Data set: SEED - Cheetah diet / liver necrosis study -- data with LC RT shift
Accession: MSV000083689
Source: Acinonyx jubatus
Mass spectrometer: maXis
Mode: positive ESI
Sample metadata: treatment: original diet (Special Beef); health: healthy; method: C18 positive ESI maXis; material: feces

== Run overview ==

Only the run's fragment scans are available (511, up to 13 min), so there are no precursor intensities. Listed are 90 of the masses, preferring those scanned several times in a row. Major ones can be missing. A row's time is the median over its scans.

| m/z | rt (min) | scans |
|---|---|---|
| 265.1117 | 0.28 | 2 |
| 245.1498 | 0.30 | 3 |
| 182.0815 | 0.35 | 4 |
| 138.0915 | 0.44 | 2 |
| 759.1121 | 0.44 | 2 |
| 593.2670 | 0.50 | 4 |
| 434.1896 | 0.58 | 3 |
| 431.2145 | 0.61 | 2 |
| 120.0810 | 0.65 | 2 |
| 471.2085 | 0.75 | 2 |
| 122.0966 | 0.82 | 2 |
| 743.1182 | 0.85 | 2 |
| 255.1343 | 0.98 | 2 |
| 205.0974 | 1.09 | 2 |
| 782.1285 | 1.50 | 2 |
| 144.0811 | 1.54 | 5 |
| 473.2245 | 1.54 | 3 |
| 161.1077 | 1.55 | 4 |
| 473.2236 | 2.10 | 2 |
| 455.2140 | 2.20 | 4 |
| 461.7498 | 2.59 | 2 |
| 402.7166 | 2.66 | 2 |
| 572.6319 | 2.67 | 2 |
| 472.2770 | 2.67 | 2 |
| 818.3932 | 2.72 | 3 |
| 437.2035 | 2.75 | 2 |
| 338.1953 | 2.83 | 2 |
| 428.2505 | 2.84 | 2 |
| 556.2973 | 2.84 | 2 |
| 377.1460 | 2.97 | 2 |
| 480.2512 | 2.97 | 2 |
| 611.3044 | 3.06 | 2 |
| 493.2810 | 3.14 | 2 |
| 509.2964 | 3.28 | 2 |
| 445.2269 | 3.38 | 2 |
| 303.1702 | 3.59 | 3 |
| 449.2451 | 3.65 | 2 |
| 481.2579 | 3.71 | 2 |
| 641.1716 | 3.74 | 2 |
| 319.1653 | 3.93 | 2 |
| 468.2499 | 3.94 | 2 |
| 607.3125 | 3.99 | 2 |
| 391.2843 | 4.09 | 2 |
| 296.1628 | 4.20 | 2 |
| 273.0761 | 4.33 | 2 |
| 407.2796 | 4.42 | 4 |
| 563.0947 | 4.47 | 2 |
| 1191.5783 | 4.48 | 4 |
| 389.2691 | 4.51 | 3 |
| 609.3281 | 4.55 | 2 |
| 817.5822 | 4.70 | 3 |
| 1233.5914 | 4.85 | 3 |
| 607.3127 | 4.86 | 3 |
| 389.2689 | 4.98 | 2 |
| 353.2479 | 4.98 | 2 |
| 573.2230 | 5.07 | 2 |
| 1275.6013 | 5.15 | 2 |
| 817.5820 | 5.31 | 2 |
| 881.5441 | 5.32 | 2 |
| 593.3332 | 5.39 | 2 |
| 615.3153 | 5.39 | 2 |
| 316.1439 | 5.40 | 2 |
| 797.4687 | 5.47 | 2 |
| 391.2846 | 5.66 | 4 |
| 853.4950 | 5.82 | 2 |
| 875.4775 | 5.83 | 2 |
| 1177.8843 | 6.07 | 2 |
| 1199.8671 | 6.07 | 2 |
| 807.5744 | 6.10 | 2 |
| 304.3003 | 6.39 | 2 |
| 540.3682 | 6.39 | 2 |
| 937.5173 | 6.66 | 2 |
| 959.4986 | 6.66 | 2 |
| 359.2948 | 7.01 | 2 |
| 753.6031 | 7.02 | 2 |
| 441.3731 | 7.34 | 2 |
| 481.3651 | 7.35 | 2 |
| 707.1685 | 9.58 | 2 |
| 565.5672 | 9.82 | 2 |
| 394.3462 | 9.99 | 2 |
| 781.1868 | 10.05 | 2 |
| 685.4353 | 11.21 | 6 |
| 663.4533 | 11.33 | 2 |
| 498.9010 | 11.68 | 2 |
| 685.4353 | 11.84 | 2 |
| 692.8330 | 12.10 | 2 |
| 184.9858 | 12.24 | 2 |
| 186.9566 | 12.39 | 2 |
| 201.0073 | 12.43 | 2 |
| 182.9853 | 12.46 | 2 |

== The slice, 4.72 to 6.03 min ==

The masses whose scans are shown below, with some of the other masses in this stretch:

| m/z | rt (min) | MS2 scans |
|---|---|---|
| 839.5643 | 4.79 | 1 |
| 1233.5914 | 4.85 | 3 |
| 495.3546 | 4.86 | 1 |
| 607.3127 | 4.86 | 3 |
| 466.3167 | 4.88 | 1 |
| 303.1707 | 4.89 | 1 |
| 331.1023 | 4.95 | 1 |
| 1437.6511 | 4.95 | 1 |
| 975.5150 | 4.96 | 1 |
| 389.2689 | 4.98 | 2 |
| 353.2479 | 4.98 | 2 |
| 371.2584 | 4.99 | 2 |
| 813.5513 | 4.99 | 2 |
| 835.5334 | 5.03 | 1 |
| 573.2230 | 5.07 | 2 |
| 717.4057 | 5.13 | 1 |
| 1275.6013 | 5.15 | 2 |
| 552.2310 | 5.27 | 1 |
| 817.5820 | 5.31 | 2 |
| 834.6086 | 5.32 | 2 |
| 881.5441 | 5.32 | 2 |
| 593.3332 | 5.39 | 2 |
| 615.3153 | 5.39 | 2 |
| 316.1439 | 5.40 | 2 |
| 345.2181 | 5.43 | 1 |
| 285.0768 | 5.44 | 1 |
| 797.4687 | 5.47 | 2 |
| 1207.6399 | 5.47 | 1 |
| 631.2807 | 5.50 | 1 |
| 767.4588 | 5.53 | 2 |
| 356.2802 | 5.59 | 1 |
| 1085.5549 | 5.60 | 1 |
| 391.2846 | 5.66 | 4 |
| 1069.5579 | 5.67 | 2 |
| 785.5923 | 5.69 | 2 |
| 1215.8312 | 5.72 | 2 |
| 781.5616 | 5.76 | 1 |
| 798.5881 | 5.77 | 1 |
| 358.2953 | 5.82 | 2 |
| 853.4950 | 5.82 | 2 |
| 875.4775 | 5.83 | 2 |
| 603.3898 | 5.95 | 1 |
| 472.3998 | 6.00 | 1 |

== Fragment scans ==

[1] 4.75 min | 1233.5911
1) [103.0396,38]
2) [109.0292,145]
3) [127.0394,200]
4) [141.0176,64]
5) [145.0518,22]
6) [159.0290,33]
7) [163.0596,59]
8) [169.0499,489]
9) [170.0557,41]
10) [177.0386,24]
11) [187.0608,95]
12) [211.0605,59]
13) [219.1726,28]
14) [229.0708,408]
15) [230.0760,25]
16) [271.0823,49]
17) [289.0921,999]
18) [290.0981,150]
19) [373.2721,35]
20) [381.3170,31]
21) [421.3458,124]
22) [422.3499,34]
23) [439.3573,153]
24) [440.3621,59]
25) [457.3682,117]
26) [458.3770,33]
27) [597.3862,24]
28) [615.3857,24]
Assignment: Fragments: 289.0921 C12H17O8+, 169.0499 C8H9O4+. The ion is C59H93O27+. Confidence 0.97. Likely class: Organooxygen compounds.

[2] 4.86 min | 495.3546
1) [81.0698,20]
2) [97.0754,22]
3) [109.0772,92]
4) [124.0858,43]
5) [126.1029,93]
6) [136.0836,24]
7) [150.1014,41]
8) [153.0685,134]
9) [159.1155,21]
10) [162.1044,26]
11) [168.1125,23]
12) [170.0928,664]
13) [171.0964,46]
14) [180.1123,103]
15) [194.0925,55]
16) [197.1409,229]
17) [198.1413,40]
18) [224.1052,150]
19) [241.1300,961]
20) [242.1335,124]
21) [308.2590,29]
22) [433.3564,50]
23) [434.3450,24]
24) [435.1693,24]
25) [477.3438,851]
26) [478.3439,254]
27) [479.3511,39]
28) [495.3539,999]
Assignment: Fragment formulas: 477.3438 C26H45N4O4+, 241.1300 C10H17N4O3+. Ion C26H47N4O5+, likely [M+H]+ of C26H46N4O5; structure open. Confidence 0.97.
Possible structures for C26H46N4O5 [M+H]+ (probability): CCCCCCCCCCCCCC(O)CC(=O)NCCC(=O)NC(Cc1cncn1C)C(=O)O (in silico): 6% | Cn1cncc1CC(NC(=O)CCNC(=O)CCCCCCCCCCCCCCCO)C(=O)O (in silico): 4% | something else: 90%

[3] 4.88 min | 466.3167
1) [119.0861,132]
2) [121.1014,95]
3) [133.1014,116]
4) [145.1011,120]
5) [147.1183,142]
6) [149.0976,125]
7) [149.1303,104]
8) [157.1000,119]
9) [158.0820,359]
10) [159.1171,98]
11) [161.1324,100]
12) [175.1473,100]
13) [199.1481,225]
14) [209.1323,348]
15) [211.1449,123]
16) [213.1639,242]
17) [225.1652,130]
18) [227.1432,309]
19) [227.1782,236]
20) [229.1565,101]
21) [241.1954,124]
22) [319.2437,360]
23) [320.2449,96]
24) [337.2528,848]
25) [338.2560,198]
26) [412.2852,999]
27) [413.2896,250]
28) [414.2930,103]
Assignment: Fragments: 412.2852 C26H38NO3+, 337.2528 C24H33O+, 319.2437 C24H31+. Tentative: glycocholic acid (C26H43NO6, [M+H]+), CC(CCC(=O)NCC(=O)O)C1CCC2C3C(O)CC4CC(O)CCC4(C)C3CC(O)C12C, or a close isomer. The isomer glycohyocholic acid (CC(CCC(=O)NCC(=O)O)C1CCC2C3C(O)C(O)C4CC(O)CCC4(C)C3CCC12C) fits about as well.

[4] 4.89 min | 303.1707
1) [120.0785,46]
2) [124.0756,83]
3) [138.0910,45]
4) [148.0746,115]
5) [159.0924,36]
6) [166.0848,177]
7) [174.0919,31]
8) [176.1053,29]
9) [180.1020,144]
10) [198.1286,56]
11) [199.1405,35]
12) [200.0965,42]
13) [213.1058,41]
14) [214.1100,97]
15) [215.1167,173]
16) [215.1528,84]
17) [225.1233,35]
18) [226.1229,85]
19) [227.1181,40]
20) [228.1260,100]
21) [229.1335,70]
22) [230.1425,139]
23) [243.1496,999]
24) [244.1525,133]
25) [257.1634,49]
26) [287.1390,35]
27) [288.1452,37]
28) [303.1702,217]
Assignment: Fragment formulas: 243.1496 C15H19N2O+, 229.1335 C14H17N2O+, 226.1229 C15H16NO+, 198.1286 C14H16N+, 180.1020 C10H14NO2+, 124.0756 C7H10NO+. The ion is C17H23N2O3+. Confidence 1.00. Likely class: Tetrapyrroles and derivatives.

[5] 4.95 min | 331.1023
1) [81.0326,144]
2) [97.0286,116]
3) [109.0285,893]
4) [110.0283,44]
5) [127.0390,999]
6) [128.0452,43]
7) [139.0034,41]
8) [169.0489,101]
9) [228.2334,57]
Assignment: Peaks explained: 169.0489 C8H9O4+, 127.0390 C6H7O3+, 109.0285 C6H5O2+, 97.0286 C5H5O2+, 81.0326 C5H5O+. The ion is C14H19O9+. Confidence 1.00. Likely class: Carboxylic acids and derivatives.
Possible structures for C14H20O10 [M+H-H2O]+ (probability): CC(=O)OCC1OC(O)C(OC(C)=O)C(OC(C)=O)C1OC(C)=O: 18% | something else: 82%

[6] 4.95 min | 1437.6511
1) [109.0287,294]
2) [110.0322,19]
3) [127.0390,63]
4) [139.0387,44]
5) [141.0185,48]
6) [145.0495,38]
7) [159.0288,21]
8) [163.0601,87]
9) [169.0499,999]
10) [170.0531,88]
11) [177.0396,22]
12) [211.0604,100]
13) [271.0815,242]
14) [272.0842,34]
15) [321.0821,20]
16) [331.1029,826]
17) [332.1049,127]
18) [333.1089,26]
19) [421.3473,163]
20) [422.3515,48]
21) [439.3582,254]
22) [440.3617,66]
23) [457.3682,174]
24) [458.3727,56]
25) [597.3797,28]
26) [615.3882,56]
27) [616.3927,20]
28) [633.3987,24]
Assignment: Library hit: soyasaponin Ab; C67H104O33; [M+H]+; CC(=O)OCC1OC(OC2C(O)COC(OC3C(O)C(C)(C)CC4C5=CCC6C7(C)CCC(OC8OC(C(=O)O)C(O)C(O)C8OC8OC(CO)C(O)C(O)C8OC8OC(CO)C(O)C(O)C8O)C(C)(CO)C7CCC6(C)C5(C)CCC43C)C2O)C(OC(C)=O)C(OC(C)=O)C1OC(C)=O. A positional isomer or stereoisomer could give the same spectrum. (Lipids and lipid-like molecules > Prenol lipids)

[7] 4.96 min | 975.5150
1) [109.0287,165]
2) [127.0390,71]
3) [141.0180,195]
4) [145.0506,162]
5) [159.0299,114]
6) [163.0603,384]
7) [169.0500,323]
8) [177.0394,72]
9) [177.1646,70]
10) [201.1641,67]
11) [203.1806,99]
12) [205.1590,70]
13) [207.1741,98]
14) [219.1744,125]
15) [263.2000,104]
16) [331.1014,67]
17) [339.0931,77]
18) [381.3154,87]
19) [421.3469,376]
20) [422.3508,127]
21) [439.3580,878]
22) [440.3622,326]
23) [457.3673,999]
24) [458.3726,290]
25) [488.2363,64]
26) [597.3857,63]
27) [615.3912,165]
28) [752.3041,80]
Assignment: Peaks explained: 457.3673 C30H49O3+, 439.3580 C30H47O2+, 421.3469 C30H45O+, 163.0603 C6H11O5+. Ion C48H79O20+, likely [M+H]+ of C48H78O20; structure open. Confidence 0.96.

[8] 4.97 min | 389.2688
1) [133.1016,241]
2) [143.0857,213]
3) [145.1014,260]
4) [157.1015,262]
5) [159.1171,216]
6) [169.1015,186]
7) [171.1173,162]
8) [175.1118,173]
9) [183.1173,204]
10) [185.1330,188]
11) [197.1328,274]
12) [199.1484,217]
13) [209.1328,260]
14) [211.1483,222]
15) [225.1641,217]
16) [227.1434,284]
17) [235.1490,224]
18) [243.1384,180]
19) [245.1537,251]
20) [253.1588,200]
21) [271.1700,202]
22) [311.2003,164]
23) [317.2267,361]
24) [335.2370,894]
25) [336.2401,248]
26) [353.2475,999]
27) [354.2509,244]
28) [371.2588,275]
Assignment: Assigned product ions: 371.2588 C24H35O3+, 353.2475 C24H33O2+, 335.2370 C24H31O+, 317.2267 C24H29+, 227.1434 C16H19O+, 197.1328 C15H17+. The ion is C24H37O4+. Confidence 1.00. Likely class: Steroids and steroid derivatives.

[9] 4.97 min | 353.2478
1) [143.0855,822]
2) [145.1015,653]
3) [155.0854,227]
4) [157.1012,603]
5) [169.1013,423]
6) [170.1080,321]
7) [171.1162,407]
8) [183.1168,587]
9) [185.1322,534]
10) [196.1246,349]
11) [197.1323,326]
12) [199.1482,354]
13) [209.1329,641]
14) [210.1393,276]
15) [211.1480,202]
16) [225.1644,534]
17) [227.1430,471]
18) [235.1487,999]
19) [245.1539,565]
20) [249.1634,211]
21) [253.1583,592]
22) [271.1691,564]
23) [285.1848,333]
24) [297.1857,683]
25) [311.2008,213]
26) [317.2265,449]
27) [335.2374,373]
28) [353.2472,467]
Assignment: Assigned ions: 297.1857 C20H25O2+, 235.1487 C18H19+, 209.1329 C16H17+, 157.1012 C12H13+, 145.1015 C11H13+, 143.0855 C11H11+. The ion is C24H33O2+. Confidence 1.00.

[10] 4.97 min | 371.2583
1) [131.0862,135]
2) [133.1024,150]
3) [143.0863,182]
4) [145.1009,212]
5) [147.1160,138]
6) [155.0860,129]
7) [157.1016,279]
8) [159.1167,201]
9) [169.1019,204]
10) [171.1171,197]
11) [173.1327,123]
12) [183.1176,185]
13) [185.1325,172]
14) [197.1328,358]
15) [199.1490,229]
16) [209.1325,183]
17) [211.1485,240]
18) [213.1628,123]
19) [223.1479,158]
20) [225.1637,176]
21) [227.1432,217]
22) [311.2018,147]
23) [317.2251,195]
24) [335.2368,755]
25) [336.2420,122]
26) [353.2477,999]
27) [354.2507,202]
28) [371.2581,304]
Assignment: Peaks explained: 353.2477 C24H33O2+, 335.2368 C24H31O+, 197.1328 C15H17+, 157.1016 C12H13+. The ion is C24H35O3+. Confidence 1.00. Likely class: Steroids and steroid derivatives.

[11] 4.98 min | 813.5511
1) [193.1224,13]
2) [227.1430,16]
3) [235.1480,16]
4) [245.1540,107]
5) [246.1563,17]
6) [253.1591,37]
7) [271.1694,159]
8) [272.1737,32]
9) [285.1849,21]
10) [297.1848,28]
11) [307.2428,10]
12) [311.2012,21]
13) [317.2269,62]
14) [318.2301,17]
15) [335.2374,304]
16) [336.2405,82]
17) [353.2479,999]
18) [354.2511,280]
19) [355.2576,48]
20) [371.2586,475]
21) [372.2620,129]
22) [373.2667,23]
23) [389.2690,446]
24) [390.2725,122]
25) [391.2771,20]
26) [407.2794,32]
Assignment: Assigned product ions: 371.2586 C24H35O3+, 353.2479 C24H33O2+. The ion is C48H77O10+. Confidence 1.00. Likely class: Steroids and steroid derivatives.

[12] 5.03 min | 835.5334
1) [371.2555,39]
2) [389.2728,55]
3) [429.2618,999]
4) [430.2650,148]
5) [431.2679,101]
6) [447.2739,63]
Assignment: The ion is C48H76NaO10+. Confidence 0.97. Likely class: Steroids and steroid derivatives.

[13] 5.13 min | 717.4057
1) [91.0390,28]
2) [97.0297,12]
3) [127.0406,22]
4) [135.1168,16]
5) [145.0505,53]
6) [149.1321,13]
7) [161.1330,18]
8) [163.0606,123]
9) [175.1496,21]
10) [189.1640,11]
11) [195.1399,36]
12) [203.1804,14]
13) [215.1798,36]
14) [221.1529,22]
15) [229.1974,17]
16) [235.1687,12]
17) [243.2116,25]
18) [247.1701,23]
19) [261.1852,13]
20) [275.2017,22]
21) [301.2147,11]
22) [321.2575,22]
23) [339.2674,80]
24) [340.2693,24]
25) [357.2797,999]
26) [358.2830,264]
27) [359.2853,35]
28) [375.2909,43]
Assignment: Assigned product ions: 375.2909 C24H39O3+, 357.2797 C24H37O2+, 163.0606 C6H11O5+, 145.0505 C6H9O4+. The ion is C36H61O14+. Confidence 0.98. Likely class: Steroids and steroid derivatives.

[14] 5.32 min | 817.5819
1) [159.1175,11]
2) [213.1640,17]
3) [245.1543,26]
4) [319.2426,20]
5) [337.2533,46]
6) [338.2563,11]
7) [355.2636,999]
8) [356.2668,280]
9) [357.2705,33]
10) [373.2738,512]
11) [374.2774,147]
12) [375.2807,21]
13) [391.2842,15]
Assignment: Fragment formulas: 373.2738 C24H37O3+, 355.2636 C24H35O2+, 337.2533 C24H33O+. The ion is C48H81O10+. Confidence 1.00. Likely class: Steroids and steroid derivatives.

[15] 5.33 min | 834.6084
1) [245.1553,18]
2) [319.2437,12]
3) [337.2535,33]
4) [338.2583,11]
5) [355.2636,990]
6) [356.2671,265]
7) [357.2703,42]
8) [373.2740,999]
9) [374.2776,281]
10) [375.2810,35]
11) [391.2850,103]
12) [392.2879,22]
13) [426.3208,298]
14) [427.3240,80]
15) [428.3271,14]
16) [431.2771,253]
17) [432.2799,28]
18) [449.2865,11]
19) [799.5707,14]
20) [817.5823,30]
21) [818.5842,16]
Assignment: Fragments: 426.3208 C24H44NO5+, 373.2740 C24H37O3+, 355.2636 C24H35O2+. The ion is C48H84NO10+. Confidence 0.97. Likely class: Steroids and steroid derivatives.

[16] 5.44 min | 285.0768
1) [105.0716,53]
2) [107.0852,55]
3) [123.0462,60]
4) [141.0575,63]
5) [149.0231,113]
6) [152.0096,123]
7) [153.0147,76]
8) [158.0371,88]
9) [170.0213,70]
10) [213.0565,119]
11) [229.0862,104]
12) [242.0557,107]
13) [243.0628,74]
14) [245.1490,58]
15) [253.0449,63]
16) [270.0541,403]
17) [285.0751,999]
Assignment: Fragments: 229.0862 C14H13O3+, 149.0231 C8H5O3+. The ion is C16H13O5+.

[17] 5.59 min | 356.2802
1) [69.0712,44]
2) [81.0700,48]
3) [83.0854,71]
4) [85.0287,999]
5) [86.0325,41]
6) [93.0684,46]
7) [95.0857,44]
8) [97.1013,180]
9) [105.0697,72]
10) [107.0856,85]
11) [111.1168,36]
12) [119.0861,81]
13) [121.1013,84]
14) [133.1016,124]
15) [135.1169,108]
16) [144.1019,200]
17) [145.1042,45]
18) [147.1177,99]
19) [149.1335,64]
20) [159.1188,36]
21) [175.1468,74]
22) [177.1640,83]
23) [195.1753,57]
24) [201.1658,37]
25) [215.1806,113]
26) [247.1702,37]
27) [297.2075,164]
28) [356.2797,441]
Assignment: Fragment formulas: 144.1019 C7H14NO2+, 97.1013 C7H13+, 85.0287 C4H5O2+. Level 3: CAR 13:1 | C20H37NO4 | [M+H]+. The chain is known only by its carbons and double bonds.

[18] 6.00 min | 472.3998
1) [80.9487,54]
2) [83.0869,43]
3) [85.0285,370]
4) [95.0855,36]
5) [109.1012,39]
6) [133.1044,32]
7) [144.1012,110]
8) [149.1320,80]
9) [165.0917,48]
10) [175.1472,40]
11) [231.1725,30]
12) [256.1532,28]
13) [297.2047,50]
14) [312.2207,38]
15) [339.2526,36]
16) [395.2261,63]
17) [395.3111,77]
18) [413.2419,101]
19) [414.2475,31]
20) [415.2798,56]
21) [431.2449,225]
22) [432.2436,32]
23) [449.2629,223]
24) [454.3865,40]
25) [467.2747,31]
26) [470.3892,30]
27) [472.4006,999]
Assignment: Peaks explained: 165.0917 C10H13O2+, 149.1320 C11H17+, 144.1012 C7H14NO2+, 85.0285 C4H5O2+. Fragments are those of a acylcarnitine. Mass fits CAR 20:0;O, C27H53NO5, as [M+H]+.

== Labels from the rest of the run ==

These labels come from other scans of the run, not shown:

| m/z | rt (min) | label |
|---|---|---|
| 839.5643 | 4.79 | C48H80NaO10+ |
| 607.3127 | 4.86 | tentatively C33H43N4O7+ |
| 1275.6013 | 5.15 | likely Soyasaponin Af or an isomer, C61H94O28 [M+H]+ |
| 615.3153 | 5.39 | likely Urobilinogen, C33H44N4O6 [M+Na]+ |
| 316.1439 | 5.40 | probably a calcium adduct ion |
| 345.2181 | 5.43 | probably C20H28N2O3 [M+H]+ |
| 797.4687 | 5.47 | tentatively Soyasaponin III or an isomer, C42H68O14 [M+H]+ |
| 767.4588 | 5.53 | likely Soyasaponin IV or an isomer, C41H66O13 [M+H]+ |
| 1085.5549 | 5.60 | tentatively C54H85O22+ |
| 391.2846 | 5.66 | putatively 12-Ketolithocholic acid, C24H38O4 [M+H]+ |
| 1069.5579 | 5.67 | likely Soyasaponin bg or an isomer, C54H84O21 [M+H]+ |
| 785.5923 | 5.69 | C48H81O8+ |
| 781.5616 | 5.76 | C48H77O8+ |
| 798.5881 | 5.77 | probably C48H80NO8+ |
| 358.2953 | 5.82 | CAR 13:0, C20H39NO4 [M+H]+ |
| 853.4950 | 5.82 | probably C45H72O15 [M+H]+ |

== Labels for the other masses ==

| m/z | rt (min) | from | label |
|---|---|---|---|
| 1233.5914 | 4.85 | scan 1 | C59H93O27+ |
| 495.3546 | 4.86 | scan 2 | probably C26H46N4O5 [M+H]+ |
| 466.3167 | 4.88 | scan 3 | tentatively glycocholic acid or an isomer, C26H43NO6 [M+H]+ |
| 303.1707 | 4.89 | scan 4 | C17H23N2O3+ |
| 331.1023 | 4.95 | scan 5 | C14H19O9+ |
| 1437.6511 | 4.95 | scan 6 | putatively soyasaponin Ab or an isomer, C67H104O33 [M+H]+ |
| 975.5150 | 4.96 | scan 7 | probably C48H78O20 [M+H]+ |
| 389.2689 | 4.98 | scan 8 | C24H37O4+ |
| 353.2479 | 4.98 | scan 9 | C24H33O2+ |
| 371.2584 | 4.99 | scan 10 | C24H35O3+ |
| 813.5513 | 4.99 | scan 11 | C48H77O10+ |
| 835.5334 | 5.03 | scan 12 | C48H76NaO10+ |
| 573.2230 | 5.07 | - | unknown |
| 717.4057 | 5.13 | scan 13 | C36H61O14+ |
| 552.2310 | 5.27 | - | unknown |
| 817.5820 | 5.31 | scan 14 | C48H81O10+ |
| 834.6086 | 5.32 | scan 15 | C48H84NO10+ |
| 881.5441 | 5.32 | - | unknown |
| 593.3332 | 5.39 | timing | probably [M+H]+ of the molecule that gives 615.3153 (likely Urobilinogen) |
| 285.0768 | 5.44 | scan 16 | probably C16H13O5+ |
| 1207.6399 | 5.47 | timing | probably [2M+Na]+ of the molecule that gives 615.3153 (likely Urobilinogen) |
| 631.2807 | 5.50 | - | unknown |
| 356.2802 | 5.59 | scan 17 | CAR 13:1, C20H37NO4 [M+H]+ |
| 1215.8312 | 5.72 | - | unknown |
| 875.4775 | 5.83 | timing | probably [M+Na]+ of the molecule that gives 853.4950 (C45H72O15) |
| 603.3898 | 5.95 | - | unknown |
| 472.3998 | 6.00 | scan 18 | CAR 20:0;O, C27H53NO5 [M+H]+ |

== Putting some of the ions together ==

- At 5.39 min, 3 masses probably come from one molecule, likely Urobilinogen (C33H44N4O6): 615.3153 [M+Na]+, 593.3332 [M+H]+ and 1207.6399 [2M+Na]+.
- At 5.82 min, 2 masses probably come from one molecule, C45H72O15: 853.4950 [M+H]+ and 875.4775 [M+Na]+.